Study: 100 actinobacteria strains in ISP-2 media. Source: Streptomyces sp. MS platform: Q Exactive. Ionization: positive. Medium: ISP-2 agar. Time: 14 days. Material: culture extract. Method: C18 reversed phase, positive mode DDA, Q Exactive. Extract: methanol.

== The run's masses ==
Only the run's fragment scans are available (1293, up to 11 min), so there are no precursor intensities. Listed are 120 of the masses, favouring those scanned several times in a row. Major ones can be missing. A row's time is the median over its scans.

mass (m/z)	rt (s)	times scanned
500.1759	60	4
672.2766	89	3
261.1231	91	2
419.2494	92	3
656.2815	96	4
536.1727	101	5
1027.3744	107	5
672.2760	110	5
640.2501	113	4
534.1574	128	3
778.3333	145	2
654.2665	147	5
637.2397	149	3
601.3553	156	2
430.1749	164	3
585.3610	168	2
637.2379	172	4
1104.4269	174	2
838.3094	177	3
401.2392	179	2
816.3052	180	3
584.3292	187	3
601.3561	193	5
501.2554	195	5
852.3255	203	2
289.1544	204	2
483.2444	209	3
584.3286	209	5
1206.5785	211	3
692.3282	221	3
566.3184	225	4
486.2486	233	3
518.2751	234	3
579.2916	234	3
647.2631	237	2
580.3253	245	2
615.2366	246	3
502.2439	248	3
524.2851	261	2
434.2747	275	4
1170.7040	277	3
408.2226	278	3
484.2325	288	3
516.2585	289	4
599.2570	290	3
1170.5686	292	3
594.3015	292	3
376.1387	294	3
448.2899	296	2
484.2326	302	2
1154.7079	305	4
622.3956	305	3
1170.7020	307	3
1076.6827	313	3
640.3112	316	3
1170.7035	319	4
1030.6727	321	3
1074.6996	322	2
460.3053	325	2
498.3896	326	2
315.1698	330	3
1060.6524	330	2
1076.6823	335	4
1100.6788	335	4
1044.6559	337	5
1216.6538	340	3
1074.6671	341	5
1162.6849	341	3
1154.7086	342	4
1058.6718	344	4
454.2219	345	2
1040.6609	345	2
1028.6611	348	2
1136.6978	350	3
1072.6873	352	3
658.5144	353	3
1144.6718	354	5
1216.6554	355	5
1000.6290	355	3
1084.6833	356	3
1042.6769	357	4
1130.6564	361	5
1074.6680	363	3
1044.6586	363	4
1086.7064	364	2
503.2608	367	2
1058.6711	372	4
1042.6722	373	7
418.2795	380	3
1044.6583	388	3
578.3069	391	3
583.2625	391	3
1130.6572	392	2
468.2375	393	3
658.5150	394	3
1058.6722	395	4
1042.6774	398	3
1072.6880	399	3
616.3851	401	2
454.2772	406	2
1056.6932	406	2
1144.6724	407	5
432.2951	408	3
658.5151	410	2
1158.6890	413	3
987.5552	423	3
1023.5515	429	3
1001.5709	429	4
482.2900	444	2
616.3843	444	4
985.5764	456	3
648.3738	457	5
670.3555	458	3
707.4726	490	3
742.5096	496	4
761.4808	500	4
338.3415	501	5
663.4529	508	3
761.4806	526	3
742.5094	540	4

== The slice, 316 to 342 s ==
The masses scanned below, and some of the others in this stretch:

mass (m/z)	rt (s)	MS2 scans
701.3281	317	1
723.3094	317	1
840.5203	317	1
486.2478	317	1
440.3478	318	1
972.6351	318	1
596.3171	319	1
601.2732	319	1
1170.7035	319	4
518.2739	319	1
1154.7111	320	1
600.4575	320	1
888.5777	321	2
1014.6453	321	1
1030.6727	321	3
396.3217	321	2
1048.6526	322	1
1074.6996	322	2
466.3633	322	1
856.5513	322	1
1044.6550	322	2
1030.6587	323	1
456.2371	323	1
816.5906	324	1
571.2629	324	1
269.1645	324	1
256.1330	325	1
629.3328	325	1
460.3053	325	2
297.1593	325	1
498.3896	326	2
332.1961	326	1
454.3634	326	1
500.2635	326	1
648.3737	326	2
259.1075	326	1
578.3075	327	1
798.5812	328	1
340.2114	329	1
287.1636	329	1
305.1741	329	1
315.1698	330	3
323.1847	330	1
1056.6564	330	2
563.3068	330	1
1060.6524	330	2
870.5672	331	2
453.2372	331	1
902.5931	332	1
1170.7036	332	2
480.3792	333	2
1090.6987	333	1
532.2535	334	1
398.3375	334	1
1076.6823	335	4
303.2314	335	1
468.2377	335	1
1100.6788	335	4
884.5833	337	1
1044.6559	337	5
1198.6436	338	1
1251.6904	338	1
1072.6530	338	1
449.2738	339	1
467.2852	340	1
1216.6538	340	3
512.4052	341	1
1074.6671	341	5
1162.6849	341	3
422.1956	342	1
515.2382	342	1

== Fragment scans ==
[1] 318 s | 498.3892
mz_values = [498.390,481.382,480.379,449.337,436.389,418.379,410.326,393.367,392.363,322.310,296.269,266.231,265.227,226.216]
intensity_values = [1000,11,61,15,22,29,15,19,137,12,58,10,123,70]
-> Tentative composition C27H52N3O5+.
Peak assignments:
226.216: C14H28NO+
265.227: C16H29N2O+
296.269: C17H34N3O+
322.310: C21H40NO+ (loss of C6H12N2O4)
392.363: C24H46N3O+ (loss of C3H6O4)
410.326: C24H44NO4+ (loss of C3H8N2O)
418.379: C26H48N3O+ (loss of CH4O4)
436.389: C26H50N3O2+ (loss of CH2O3)
449.337: C26H45N2O4+
480.379: C27H50N3O4+ (loss of H2O)
498.390: precursor

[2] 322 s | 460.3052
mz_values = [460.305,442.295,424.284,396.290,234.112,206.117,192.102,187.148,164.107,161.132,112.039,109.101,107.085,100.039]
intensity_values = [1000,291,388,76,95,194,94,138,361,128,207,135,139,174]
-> Composition C27H42NO5+; not identified further.
Peak assignments:
100.039: C4H6NO2+
107.085: C8H11+
109.101: C8H13+
112.039: C5H6NO2+
161.132: C12H17+
164.107: C10H14NO+
187.148: C14H19+
192.102: C11H14NO2+
206.117: C12H16NO2+
234.112: C13H16NO3+
396.290: C26H38NO2+ (loss of CH2O2 + H2O)
424.284: C27H38NO3+ (loss of 2 H2O)
442.295: C27H40NO4+ (loss of H2O)
460.305: precursor

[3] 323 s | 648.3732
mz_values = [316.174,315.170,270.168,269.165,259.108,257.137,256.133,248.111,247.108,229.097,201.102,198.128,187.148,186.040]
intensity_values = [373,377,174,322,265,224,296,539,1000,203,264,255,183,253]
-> Tentative composition C35H54NO10+. A better scan would help confirm this.

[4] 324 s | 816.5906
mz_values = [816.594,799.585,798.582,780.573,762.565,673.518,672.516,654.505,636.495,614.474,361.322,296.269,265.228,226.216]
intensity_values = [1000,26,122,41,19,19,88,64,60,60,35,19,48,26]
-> Unassigned.

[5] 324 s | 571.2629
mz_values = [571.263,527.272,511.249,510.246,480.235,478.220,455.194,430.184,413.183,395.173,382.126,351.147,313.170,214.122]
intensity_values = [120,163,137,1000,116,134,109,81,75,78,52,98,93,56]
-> Likely formula C28H40N2O9 ([M+Na]+, ion C28H40N2NaO9+).
Peak assignments:
214.122: C14H16NO+
313.170: C22H21N2+
382.126: C19H21NNaO6+ (loss of C9H19NO3)
430.184: C21H29NNaO7+ (loss of C7H11NO2)
478.220: C26H33NNaO6+ (loss of C2H7NO3)
480.235: C26H35NNaO6+ (loss of C2H5NO3)
510.246: C27H37NNaO7+ (loss of CH3NO2)
527.272: C27H40N2NaO7+ (loss of CO2)
571.263: precursor

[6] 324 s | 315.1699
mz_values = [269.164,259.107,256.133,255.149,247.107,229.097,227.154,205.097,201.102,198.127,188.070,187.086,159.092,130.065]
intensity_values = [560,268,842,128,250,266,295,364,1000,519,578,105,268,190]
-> Composition C18H23N2O3+; not identified further.
Peak assignments:
130.065: C9H8N+ (loss of C9H15NO3)
159.092: C10H11N2+ (loss of C8H12O3)
187.086: C11H11N2O+ (loss of C7H12O2)
188.070: C11H10NO2+ (loss of C7H13NO)
198.127: C14H16N+ (loss of C4H7NO3)
201.102: C12H13N2O+ (loss of C6H10O2)
205.097: C11H13N2O2+ (loss of C7H10O)
227.154: C15H19N2+ (loss of C3H4O3)
229.097: C13H13N2O2+ (loss of C5H10O)
247.107: C13H15N2O3+ (loss of C5H8)
255.149: C16H19N2O+ (loss of C2H4O2)
256.133: C16H18NO2+ (loss of C2H5NO)
259.107: C14H15N2O3+ (loss of C4H8)
269.164: C17H21N2O+ (loss of CH2O2)

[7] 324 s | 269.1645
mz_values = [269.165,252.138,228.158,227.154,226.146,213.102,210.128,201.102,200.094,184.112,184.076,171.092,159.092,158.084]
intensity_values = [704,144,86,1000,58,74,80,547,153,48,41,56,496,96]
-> Composition C17H21N2O+; not identified further.
Peak assignments:
159.092: C10H11N2+ (loss of C7H10O)
171.092: C11H11N2+ (loss of C6H10O)
184.076: C12H10NO+ (loss of C5H11N)
184.112: C13H14N+ (loss of C4H7NO)
200.094: C12H12N2O+•
201.102: C12H13N2O+ (loss of C5H8)
210.128: C15H16N+ (loss of C2H5NO)
213.102: C13H13N2O+ (loss of C4H8)
227.154: C15H19N2+ (loss of C2H2O)
252.138: C17H18NO+ (loss of NH3)
269.165: precursor

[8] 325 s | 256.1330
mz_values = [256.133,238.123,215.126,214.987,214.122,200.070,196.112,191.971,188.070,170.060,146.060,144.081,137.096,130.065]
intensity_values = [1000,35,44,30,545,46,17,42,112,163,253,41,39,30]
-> Composition C16H18NO2+; not identified further. May be an in-source fragment.
Peak assignments:
130.065: C9H8N+ (loss of C7H10O2)
137.096: C9H13O+ (loss of C7H5NO)
144.081: C10H10N+ (loss of C6H8O2)
146.060: C9H8NO+ (loss of C7H10O)
170.060: C11H8NO+ (loss of C5H10O)
188.070: C11H10NO2+ (loss of C5H8)
200.070: C12H10NO2+ (loss of C4H8)
214.122: C14H16NO+ (loss of C2H2O)
238.123: C16H16NO+ (loss of H2O)
256.133: precursor

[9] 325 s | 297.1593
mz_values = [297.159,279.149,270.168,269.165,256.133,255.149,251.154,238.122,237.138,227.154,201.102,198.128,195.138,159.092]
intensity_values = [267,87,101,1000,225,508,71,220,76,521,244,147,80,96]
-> Composition C18H21N2O2+; not identified further.
Peak assignments:
159.092: C10H11N2+ (loss of C8H10O2)
198.128: C14H16N+ (loss of C4H5NO2)
201.102: C12H13N2O+ (loss of C6H8O)
227.154: C15H19N2+ (loss of C3H2O2)
237.138: C16H17N2+ (loss of C2H4O2)
238.122: C16H16NO+ (loss of C2H5NO)
251.154: C17H19N2+ (loss of CH2O2)
255.149: C16H19N2O+ (loss of C2H2O)
256.133: C16H18NO2+ (loss of C2H3N)
269.165: C17H21N2O+ (loss of CO)
279.149: C18H19N2O+ (loss of H2O)
297.159: precursor

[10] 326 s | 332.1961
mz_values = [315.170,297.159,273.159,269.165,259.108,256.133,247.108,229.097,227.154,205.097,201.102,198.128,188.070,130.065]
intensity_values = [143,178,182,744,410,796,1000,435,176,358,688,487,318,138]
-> Likely formula C18H22N2O3 ([M+NH4]+, ion C18H26N3O3+).
Peak assignments:
130.065: C9H8N+
188.070: C11H10NO2+ (loss of C7H16N2O)
198.128: C14H16N+ (loss of C4H10N2O3)
201.102: C12H13N2O+ (loss of C6H13NO2)
205.097: C11H13N2O2+ (loss of C7H13NO)
227.154: C15H19N2+ (loss of C3H7NO3)
229.097: C13H13N2O2+ (loss of C5H13NO)
247.108: C13H15N2O3+ (loss of C5H11N)
256.133: C16H18NO2+ (loss of C2H8N2O)
259.108: C14H15N2O3+ (loss of C4H11N)
269.165: C17H21N2O+ (loss of CH5NO2)
273.159: C16H21N2O2+ (loss of C2H5NO)
297.159: C18H21N2O2+ (loss of H2O + NH3)
315.170: C18H23N2O3+ (loss of NH3)

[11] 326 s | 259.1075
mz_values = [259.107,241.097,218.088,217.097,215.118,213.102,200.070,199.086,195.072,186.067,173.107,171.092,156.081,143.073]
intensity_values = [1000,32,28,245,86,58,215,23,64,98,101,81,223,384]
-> Composition C14H15N2O3+; not identified further. Class: Carboxylic acids and derivatives.
Peak assignments:
143.073: C10H9N+•
156.081: C11H10N+ (loss of C3H5NO3)
171.092: C11H11N2+ (loss of C3H4O3)
173.107: C11H13N2+ (loss of C3H2O3)
186.067: C12H10O2+•
199.086: C12H11N2O+ (loss of C2H4O2)
200.070: C12H10NO2+ (loss of C2H5NO)
213.102: C13H13N2O+ (loss of CH2O2)
215.118: C13H15N2O+ (loss of CO2)
217.097: C12H13N2O2+ (loss of C2H2O)
241.097: C14H13N2O2+ (loss of H2O)
259.107: precursor

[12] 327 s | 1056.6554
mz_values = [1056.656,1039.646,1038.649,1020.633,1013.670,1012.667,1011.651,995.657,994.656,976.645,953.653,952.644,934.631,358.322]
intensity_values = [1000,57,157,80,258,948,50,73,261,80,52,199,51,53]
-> Likely formula C54H93N3O17 ([M+H]+, ion C54H94N3O17+). Class: Macrolides and analogues.
Ranked candidates for C54H93N3O17 [M+H]+:
TMC 34, CNC(=N)NCCCC=CCCC=C(C)CC(C)C1OC(=O)C=CC(C)C(O)CC(O)C(C)C(O)CCC(C)C(O)CC2(O)OC(CC(OC(=O)CC(=O)O)CC(O)CC(O)C(C)C(O)C=CC1C)CC(O)C2O, p=0.52
not listed, p=0.48
Peak assignments:
358.322: C23H40N3+
952.644: C51H90N3O13+ (loss of C3H4O4)
976.645: C53H90N3O13+ (loss of CH4O4)
994.656: C53H92N3O14+ (loss of CH2O3)
1012.667: C53H94N3O15+ (loss of CO2)
1020.633: C54H90N3O15+ (loss of 2 H2O)
1038.649: C54H92N3O16+ (loss of H2O)
1056.656: precursor

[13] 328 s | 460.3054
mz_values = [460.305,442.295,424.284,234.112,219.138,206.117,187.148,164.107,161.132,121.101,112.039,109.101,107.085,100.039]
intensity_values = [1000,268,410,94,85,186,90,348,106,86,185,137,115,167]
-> Composition C27H42NO5+; not identified further.
Peak assignments:
100.039: C4H6NO2+
107.085: C8H11+
109.101: C8H13+
112.039: C5H6NO2+
121.101: C9H13+
161.132: C12H17+
164.107: C10H14NO+
187.148: C14H19+
206.117: C12H16NO2+
219.138: C14H19O2+
234.112: C13H16NO3+
424.284: C27H38NO3+ (loss of 2 H2O)
442.295: C27H40NO4+ (loss of H2O)
460.305: precursor

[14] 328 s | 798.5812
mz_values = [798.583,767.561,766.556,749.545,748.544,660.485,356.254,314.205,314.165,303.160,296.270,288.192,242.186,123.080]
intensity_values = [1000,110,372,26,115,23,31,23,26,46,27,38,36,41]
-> Losses from the precursor: CH4O to 766.556. By mass alone: 123.080 C8H11O+.

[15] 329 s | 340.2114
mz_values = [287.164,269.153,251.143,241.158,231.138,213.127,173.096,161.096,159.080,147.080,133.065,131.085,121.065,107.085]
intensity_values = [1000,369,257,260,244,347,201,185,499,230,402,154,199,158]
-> Likely formula C18H26O5 ([M+NH4]+, ion C18H30NO5+).
Peak assignments:
107.085: C8H11+
121.065: C8H9O+
131.085: C10H11+
133.065: C9H9O+
147.080: C10H11O+ (loss of C8H19NO4)
159.080: C11H11O+
161.096: C11H13O+ (loss of C7H17NO4)
173.096: C12H13O+
213.127: C15H17O+
231.138: C15H19O2+
241.158: C17H21O+
251.143: C18H19O+
269.153: C18H21O2+
287.164: C18H23O3+ (loss of 2 H2O + NH3)

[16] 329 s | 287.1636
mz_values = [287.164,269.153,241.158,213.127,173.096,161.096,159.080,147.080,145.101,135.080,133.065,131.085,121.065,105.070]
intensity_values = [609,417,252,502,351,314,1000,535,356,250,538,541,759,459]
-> Appears at about the same time as scan 15, and together they fit one molecule, C18H26O5, as [M+NH4]+ there and [M+H-2H2O]+ here. The ion is then C18H23O3+.
Peak assignments:
105.070: C8H9+ (loss of C10H14O3)
121.065: C8H9O+ (loss of C10H14O2)
131.085: C10H11+ (loss of C8H12O3)
133.065: C9H9O+ (loss of C9H14O2)
135.080: C9H11O+ (loss of C9H12O2)
145.101: C11H13+ (loss of C7H10O3)
147.080: C10H11O+ (loss of C8H12O2)
159.080: C11H11O+ (loss of C7H12O2)
161.096: C11H13O+ (loss of C7H10O2)
173.096: C12H13O+ (loss of C6H10O2)
213.127: C15H17O+ (loss of C3H6O2)
241.158: C17H21O+ (loss of CH2O2)
269.153: C18H21O2+ (loss of H2O)
287.164: precursor

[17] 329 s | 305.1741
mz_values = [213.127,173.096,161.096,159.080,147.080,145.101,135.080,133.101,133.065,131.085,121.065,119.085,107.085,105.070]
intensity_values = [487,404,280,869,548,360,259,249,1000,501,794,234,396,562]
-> Appears at about the same time as scan 15, and together they fit one molecule, C18H26O5, as [M+NH4]+ there and [M+H-H2O]+ here. The ion is then C18H25O4+.
Peak assignments:
105.070: C8H9+
107.085: C8H11+ (loss of C10H14O4)
119.085: C9H11+ (loss of C9H14O4)
121.065: C8H9O+ (loss of C10H16O3)
131.085: C10H11+ (loss of C8H14O4)
133.065: C9H9O+ (loss of C9H16O3)
133.101: C10H13+ (loss of C8H12O4)
135.080: C9H11O+ (loss of C9H14O3)
145.101: C11H13+ (loss of C7H12O4)
147.080: C10H11O+ (loss of C8H14O3)
159.080: C11H11O+ (loss of C7H14O3)
161.096: C11H13O+ (loss of C7H12O3)
173.096: C12H13O+ (loss of C6H12O3)
213.127: C15H17O+ (loss of C3H8O3)

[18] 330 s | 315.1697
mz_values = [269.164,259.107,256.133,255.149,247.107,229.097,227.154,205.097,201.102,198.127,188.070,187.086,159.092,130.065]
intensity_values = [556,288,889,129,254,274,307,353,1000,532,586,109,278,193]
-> Appears at about the same time as scan 10, and together they fit one molecule, C18H22N2O3, as [M+NH4]+ there and [M+H]+ here. The ion is then C18H23N2O3+.
Ranked candidates for C18H22N2O3 [M+H]+:
Ac-r-N-DMAT, C=CC(C)(C)n1cc(CC(NC(C)=O)C(=O)O)c2ccccc21, p=0.27
not listed, p=0.73
Peak assignments:
130.065: C9H8N+ (loss of C9H15NO3)
159.092: C10H11N2+ (loss of C8H12O3)
187.086: C11H11N2O+ (loss of C7H12O2)
188.070: C11H10NO2+ (loss of C7H13NO)
198.127: C14H16N+ (loss of C4H7NO3)
201.102: C12H13N2O+ (loss of C6H10O2)
205.097: C11H13N2O2+ (loss of C7H10O)
227.154: C15H19N2+ (loss of C3H4O3)
229.097: C13H13N2O2+ (loss of C5H10O)
247.107: C13H15N2O3+ (loss of C5H8)
255.149: C16H19N2O+ (loss of C2H4O2)
256.133: C16H18NO2+ (loss of C2H5NO)
259.107: C14H15N2O3+ (loss of C4H8)
269.164: C17H21N2O+ (loss of CH2O2)

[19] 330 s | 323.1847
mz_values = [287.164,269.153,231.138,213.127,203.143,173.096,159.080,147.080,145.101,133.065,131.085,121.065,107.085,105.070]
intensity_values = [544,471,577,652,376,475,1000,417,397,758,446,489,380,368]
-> Comes out with scan 15, and together they fit one molecule, C18H26O5, as [M+NH4]+ there and [M+H]+ here. So this ion is probably C18H27O5+.
Peak assignments:
105.070: C8H9+
107.085: C8H11+
121.065: C8H9O+
131.085: C10H11+ (loss of C8H16O5)
133.065: C9H9O+ (loss of C9H18O4)
145.101: C11H13+ (loss of C7H14O5)
147.080: C10H11O+ (loss of C8H16O4)
159.080: C11H11O+ (loss of C7H16O4)
173.096: C12H13O+ (loss of C6H14O4)
203.143: C14H19O+ (loss of C4H8O4)
213.127: C15H17O+
231.138: C15H19O2+ (loss of C3H8O3)
269.153: C18H21O2+ (loss of 3 H2O)
287.164: C18H23O3+ (loss of 2 H2O)

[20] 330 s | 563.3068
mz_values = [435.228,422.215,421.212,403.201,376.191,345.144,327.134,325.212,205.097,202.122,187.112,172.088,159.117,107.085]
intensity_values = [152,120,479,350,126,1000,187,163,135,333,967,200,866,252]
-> Likely formula C28H39N3O8 ([M+NH4]+, ion C28H43N4O8+).
Peak assignments:
107.085: C8H11+
159.117: C12H15+
172.088: C12H12O+•
187.112: C13H15O+
202.122: C13H16NO+
205.097: C11H13N2O2+
325.212: C17H29N2O4+
327.134: C18H19N2O4+
345.144: C18H21N2O5+
403.201: C25H27N2O3+
421.212: C25H29N2O4+
435.228: C26H31N2O4+

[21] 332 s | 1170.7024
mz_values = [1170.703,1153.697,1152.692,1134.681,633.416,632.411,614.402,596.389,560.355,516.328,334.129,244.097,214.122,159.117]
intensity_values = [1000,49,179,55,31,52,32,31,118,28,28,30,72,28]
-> Losses from the precursor: H2O to 1152.692, 2 H2O to 1134.681. By mass alone: 159.117 C12H15+.

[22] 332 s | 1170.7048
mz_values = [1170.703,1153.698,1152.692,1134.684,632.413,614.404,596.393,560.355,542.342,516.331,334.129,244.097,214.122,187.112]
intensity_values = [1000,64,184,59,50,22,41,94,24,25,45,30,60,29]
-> Losses from the precursor: H2O to 1152.692, 2 H2O to 1134.684.

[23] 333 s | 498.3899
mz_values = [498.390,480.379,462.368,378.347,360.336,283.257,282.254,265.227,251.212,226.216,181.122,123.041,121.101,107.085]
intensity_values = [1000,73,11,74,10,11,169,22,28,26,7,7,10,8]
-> Tentative composition C27H52N3O5+.
Peak assignments:
107.085: C8H11+
121.101: C9H13+
181.122: C11H17O2+
226.216: C14H28NO+
251.212: C15H27N2O+
265.227: C16H29N2O+
282.254: C16H32N3O+
360.336: C23H42N3+ (loss of C4H10O5)
378.347: C23H44N3O+ (loss of C4H8O4)
462.368: C27H48N3O3+ (loss of 2 H2O)
480.379: C27H50N3O4+ (loss of H2O)
498.390: precursor

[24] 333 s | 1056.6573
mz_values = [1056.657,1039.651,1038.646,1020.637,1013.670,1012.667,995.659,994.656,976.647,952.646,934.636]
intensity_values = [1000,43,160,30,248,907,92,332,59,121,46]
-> Likely formula C54H93N3O17 ([M+H]+, ion C54H94N3O17+). Class: Macrolides and analogues.
Ranked candidates for C54H93N3O17 [M+H]+:
TMC 34, CNC(=N)NCCCC=CCCC=C(C)CC(C)C1OC(=O)C=CC(C)C(O)CC(O)C(C)C(O)CCC(C)C(O)CC2(O)OC(CC(OC(=O)CC(=O)O)CC(O)CC(O)C(C)C(O)C=CC1C)CC(O)C2O, p=0.52
not listed, p=0.48
Peak assignments:
934.636: C51H88N3O12+ (loss of C3H6O5)
952.646: C51H90N3O13+ (loss of C3H4O4)
976.647: C53H90N3O13+ (loss of CH4O4)
994.656: C53H92N3O14+ (loss of CH2O3)
1012.667: C53H94N3O15+ (loss of CO2)
1038.646: C54H92N3O16+ (loss of H2O)
1056.657: precursor

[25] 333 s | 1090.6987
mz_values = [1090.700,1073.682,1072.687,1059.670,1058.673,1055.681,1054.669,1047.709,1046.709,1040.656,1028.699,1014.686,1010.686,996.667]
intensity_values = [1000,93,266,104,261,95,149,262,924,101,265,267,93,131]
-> Likely formula C55H99N3O18 ([M+H]+, ion C55H100N3O18+).
Peak assignments:
996.667: C50H96N2O17+•
1028.699: C54H98N3O15+ (loss of CH2O3)
1046.709: C54H100N3O16+ (loss of CO2)
1058.673: C54H96N3O17+ (loss of CH4O)
1072.687: C55H98N3O17+ (loss of H2O)
1090.700: precursor

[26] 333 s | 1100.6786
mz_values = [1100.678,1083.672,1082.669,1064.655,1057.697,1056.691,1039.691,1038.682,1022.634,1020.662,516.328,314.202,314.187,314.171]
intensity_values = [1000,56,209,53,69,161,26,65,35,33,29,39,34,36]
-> Losses from the precursor: H2O to 1082.669, CO2 to 1056.691, C6H6 to 1022.634.

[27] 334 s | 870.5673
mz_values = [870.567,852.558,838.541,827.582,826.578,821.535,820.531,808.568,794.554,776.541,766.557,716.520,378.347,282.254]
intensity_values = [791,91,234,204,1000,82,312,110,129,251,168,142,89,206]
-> Losses from the precursor: CH4O to 838.541, CO2 to 826.578.

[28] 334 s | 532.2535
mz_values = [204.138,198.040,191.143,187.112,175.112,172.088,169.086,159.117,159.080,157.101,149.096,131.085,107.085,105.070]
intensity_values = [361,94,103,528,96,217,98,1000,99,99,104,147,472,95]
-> Composition C28H38NO9+; not identified further.
Peak assignments:
105.070: C8H9+
107.085: C8H11+
131.085: C10H11+
149.096: C10H13O+
157.101: C12H13+
159.080: C11H11O+
159.117: C12H15+
169.086: C9H13O3+
172.088: C12H12O+•
175.112: C12H15O+
187.112: C13H15O+
191.143: C13H19O+
198.040: C8H8NO5+
204.138: C13H18NO+

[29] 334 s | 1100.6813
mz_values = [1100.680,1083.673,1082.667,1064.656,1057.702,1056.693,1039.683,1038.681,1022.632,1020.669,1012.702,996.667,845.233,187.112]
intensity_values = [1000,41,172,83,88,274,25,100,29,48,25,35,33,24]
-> Losses from the precursor: CO2 to 1056.693.

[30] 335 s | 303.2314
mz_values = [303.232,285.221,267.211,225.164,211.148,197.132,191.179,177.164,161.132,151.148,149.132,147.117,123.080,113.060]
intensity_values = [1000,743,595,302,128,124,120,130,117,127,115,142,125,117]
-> Composition C20H31O2+; not identified further.
Ranked candidates for C20H30O2 [M+H]+:
CC(C)C1=C2C3CC4OC(C=C4CO)C3(C)CCC2(C)CC1, p=0.15
CC(C)C1=C2C3=CC=C(CO)CC(O)C3(C)CCC2(C)CC1, p=0.06
not listed, p=0.79
Peak assignments:
113.060: C6H9O2+ (loss of C14H22)
123.080: C8H11O+ (loss of C12H20O)
147.117: C11H15+ (loss of C9H16O2)
149.132: C11H17+ (loss of C9H14O2)
151.148: C11H19+ (loss of C9H12O2)
161.132: C12H17+ (loss of C8H14O2)
177.164: C13H21+ (loss of C7H10O2)
191.179: C14H23+ (loss of C6H8O2)
225.164: C17H21+
267.211: C20H27+ (loss of 2 H2O)
285.221: C20H29O+ (loss of H2O)
303.232: precursor

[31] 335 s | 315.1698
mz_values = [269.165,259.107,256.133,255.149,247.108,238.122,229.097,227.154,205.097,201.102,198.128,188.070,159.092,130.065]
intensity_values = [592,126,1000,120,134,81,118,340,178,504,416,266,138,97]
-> Appears at about the same time as scan 10, and together they fit one molecule, C18H22N2O3, as [M+NH4]+ there and [M+H]+ here. The ion is then C18H23N2O3+.
Ranked candidates for C18H22N2O3 [M+H]+:
Ac-r-N-DMAT, C=CC(C)(C)n1cc(CC(NC(C)=O)C(=O)O)c2ccccc21, p=0.27
not listed, p=0.73
Peak assignments:
130.065: C9H8N+ (loss of C9H15NO3)
159.092: C10H11N2+ (loss of C8H12O3)
188.070: C11H10NO2+ (loss of C7H13NO)
198.128: C14H16N+ (loss of C4H7NO3)
201.102: C12H13N2O+ (loss of C6H10O2)
205.097: C11H13N2O2+ (loss of C7H10O)
227.154: C15H19N2+ (loss of C3H4O3)
229.097: C13H13N2O2+ (loss of C5H10O)
238.122: C16H16NO+ (loss of C2H7NO2)
247.108: C13H15N2O3+ (loss of C5H8)
255.149: C16H19N2O+ (loss of C2H4O2)
256.133: C16H18NO2+ (loss of C2H5NO)
259.107: C14H15N2O3+ (loss of C4H8)
269.165: C17H21N2O+ (loss of CH2O2)

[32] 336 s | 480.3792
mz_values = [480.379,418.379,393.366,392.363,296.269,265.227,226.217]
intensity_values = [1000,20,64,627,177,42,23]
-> Tentative composition C27H50N3O4+.
Peak assignments:
265.227: C16H29N2O+
296.269: C17H34N3O+ (loss of C10H16O3)
392.363: C24H46N3O+ (loss of C3H4O3)
480.379: precursor

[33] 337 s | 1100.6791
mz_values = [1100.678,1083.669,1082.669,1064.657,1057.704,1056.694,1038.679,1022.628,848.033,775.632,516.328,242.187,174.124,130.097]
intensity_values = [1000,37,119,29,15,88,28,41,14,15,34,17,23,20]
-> Losses from the precursor: H2O to 1082.669, 2 H2O to 1064.657. By mass alone: 174.124 C7H16N3O2+, 130.097 C5H12N3O+.

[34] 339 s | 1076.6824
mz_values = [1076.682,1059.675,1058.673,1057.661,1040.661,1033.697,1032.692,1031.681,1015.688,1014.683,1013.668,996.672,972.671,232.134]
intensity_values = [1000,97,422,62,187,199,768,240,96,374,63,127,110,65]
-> Tentative composition C54H98N3O18+.
Peak assignments:
232.134: C14H18NO2+
972.671: C51H94N3O14+ (loss of C3H4O4)
996.672: C53H94N3O14+ (loss of CH4O4)
1014.683: C53H96N3O15+ (loss of CH2O3)
1032.692: C53H98N3O16+ (loss of CO2)
1040.661: C54H94N3O16+ (loss of 2 H2O)
1058.673: C54H96N3O17+ (loss of H2O)
1076.682: precursor

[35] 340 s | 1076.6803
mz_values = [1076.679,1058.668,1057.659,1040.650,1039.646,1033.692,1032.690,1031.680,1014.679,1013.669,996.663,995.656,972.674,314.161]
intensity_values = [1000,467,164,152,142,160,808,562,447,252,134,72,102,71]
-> Tentative composition C54H98N3O18+.

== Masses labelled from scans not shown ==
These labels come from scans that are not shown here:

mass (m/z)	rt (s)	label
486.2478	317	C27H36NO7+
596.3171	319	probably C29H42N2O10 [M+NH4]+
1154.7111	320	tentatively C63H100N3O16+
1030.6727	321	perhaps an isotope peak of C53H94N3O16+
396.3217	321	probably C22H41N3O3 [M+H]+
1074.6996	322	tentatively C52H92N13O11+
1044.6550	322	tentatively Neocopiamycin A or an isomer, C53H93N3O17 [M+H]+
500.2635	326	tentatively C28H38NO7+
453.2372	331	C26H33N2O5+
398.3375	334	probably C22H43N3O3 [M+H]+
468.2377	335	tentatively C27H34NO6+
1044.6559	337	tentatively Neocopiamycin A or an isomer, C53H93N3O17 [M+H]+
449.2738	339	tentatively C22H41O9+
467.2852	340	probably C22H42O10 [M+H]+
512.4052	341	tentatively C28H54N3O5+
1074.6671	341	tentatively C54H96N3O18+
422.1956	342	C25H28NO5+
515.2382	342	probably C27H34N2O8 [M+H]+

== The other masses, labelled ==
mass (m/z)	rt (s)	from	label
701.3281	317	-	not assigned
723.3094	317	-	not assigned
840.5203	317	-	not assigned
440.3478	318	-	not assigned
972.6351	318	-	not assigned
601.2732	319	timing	probably [M+Na]+ of the molecule that gives 596.3171 (C29H42N2O10)
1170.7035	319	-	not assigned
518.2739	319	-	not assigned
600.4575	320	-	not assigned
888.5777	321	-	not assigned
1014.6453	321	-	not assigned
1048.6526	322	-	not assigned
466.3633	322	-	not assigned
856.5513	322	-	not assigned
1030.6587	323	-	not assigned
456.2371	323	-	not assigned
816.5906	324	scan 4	not assigned
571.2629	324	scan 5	probably C28H40N2O9 [M+Na]+
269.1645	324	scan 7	C17H21N2O+
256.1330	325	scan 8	C16H18NO2+
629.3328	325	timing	probably [2M+H]+ of the molecule that gives 315.1698 (C18H22N2O3)
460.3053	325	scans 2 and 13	C27H42NO5+
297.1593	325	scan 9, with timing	probably [M+H-H2O]+ of the molecule that gives 315.1698 (C18H22N2O3)
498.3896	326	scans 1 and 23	tentatively C27H52N3O5+
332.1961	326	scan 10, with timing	probably [M+NH4]+ of the molecule that gives 315.1698 (C18H22N2O3)
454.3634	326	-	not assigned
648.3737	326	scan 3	tentatively C35H54NO10+
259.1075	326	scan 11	C14H15N2O3+
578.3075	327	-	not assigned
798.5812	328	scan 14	not assigned
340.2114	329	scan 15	probably C18H26O5 [M+NH4]+
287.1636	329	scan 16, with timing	probably [M+H-2H2O]+ of the molecule that gives 340.2114 (C18H26O5)
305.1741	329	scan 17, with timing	probably [M+H-H2O]+ of the molecule that gives 340.2114 (C18H26O5)
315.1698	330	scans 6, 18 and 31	probably C18H22N2O3 [M+H]+
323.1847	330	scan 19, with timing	probably [M+H]+ of the molecule that gives 340.2114 (C18H26O5)
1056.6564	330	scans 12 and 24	probably C54H93N3O17 [M+H]+
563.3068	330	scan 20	probably C28H39N3O8 [M+NH4]+
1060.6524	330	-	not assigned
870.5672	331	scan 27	not assigned
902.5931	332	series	likely an ethoxylated polymer, in a series with steps of C2H4O
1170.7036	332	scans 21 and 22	not assigned
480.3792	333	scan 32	tentatively C27H50N3O4+
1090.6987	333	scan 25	probably C55H99N3O18 [M+H]+
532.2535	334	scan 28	C28H38NO9+
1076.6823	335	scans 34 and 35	tentatively C54H98N3O18+
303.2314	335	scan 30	C20H31O2+
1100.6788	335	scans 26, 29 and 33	not assigned
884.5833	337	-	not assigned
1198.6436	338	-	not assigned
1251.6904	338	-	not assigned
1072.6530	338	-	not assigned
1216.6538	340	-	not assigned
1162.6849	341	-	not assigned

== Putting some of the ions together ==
- At 319 s, 2 masses probably come from one molecule, C29H42N2O10: 596.3171 [M+NH4]+ and 601.2732 [M+Na]+.
- At 329 s, 4 masses probably come from one molecule, C18H26O5: 340.2114 [M+NH4]+, 323.1847 [M+H]+, 305.1741 [M+H-H2O]+ and 287.1636 [M+H-2H2O]+.
- At 330 s, 4 masses probably come from one molecule, C18H22N2O3: 315.1698 [M+H]+, 332.1961 [M+NH4]+, 297.1593 [M+H-H2O]+ and 629.3328 [2M+H]+.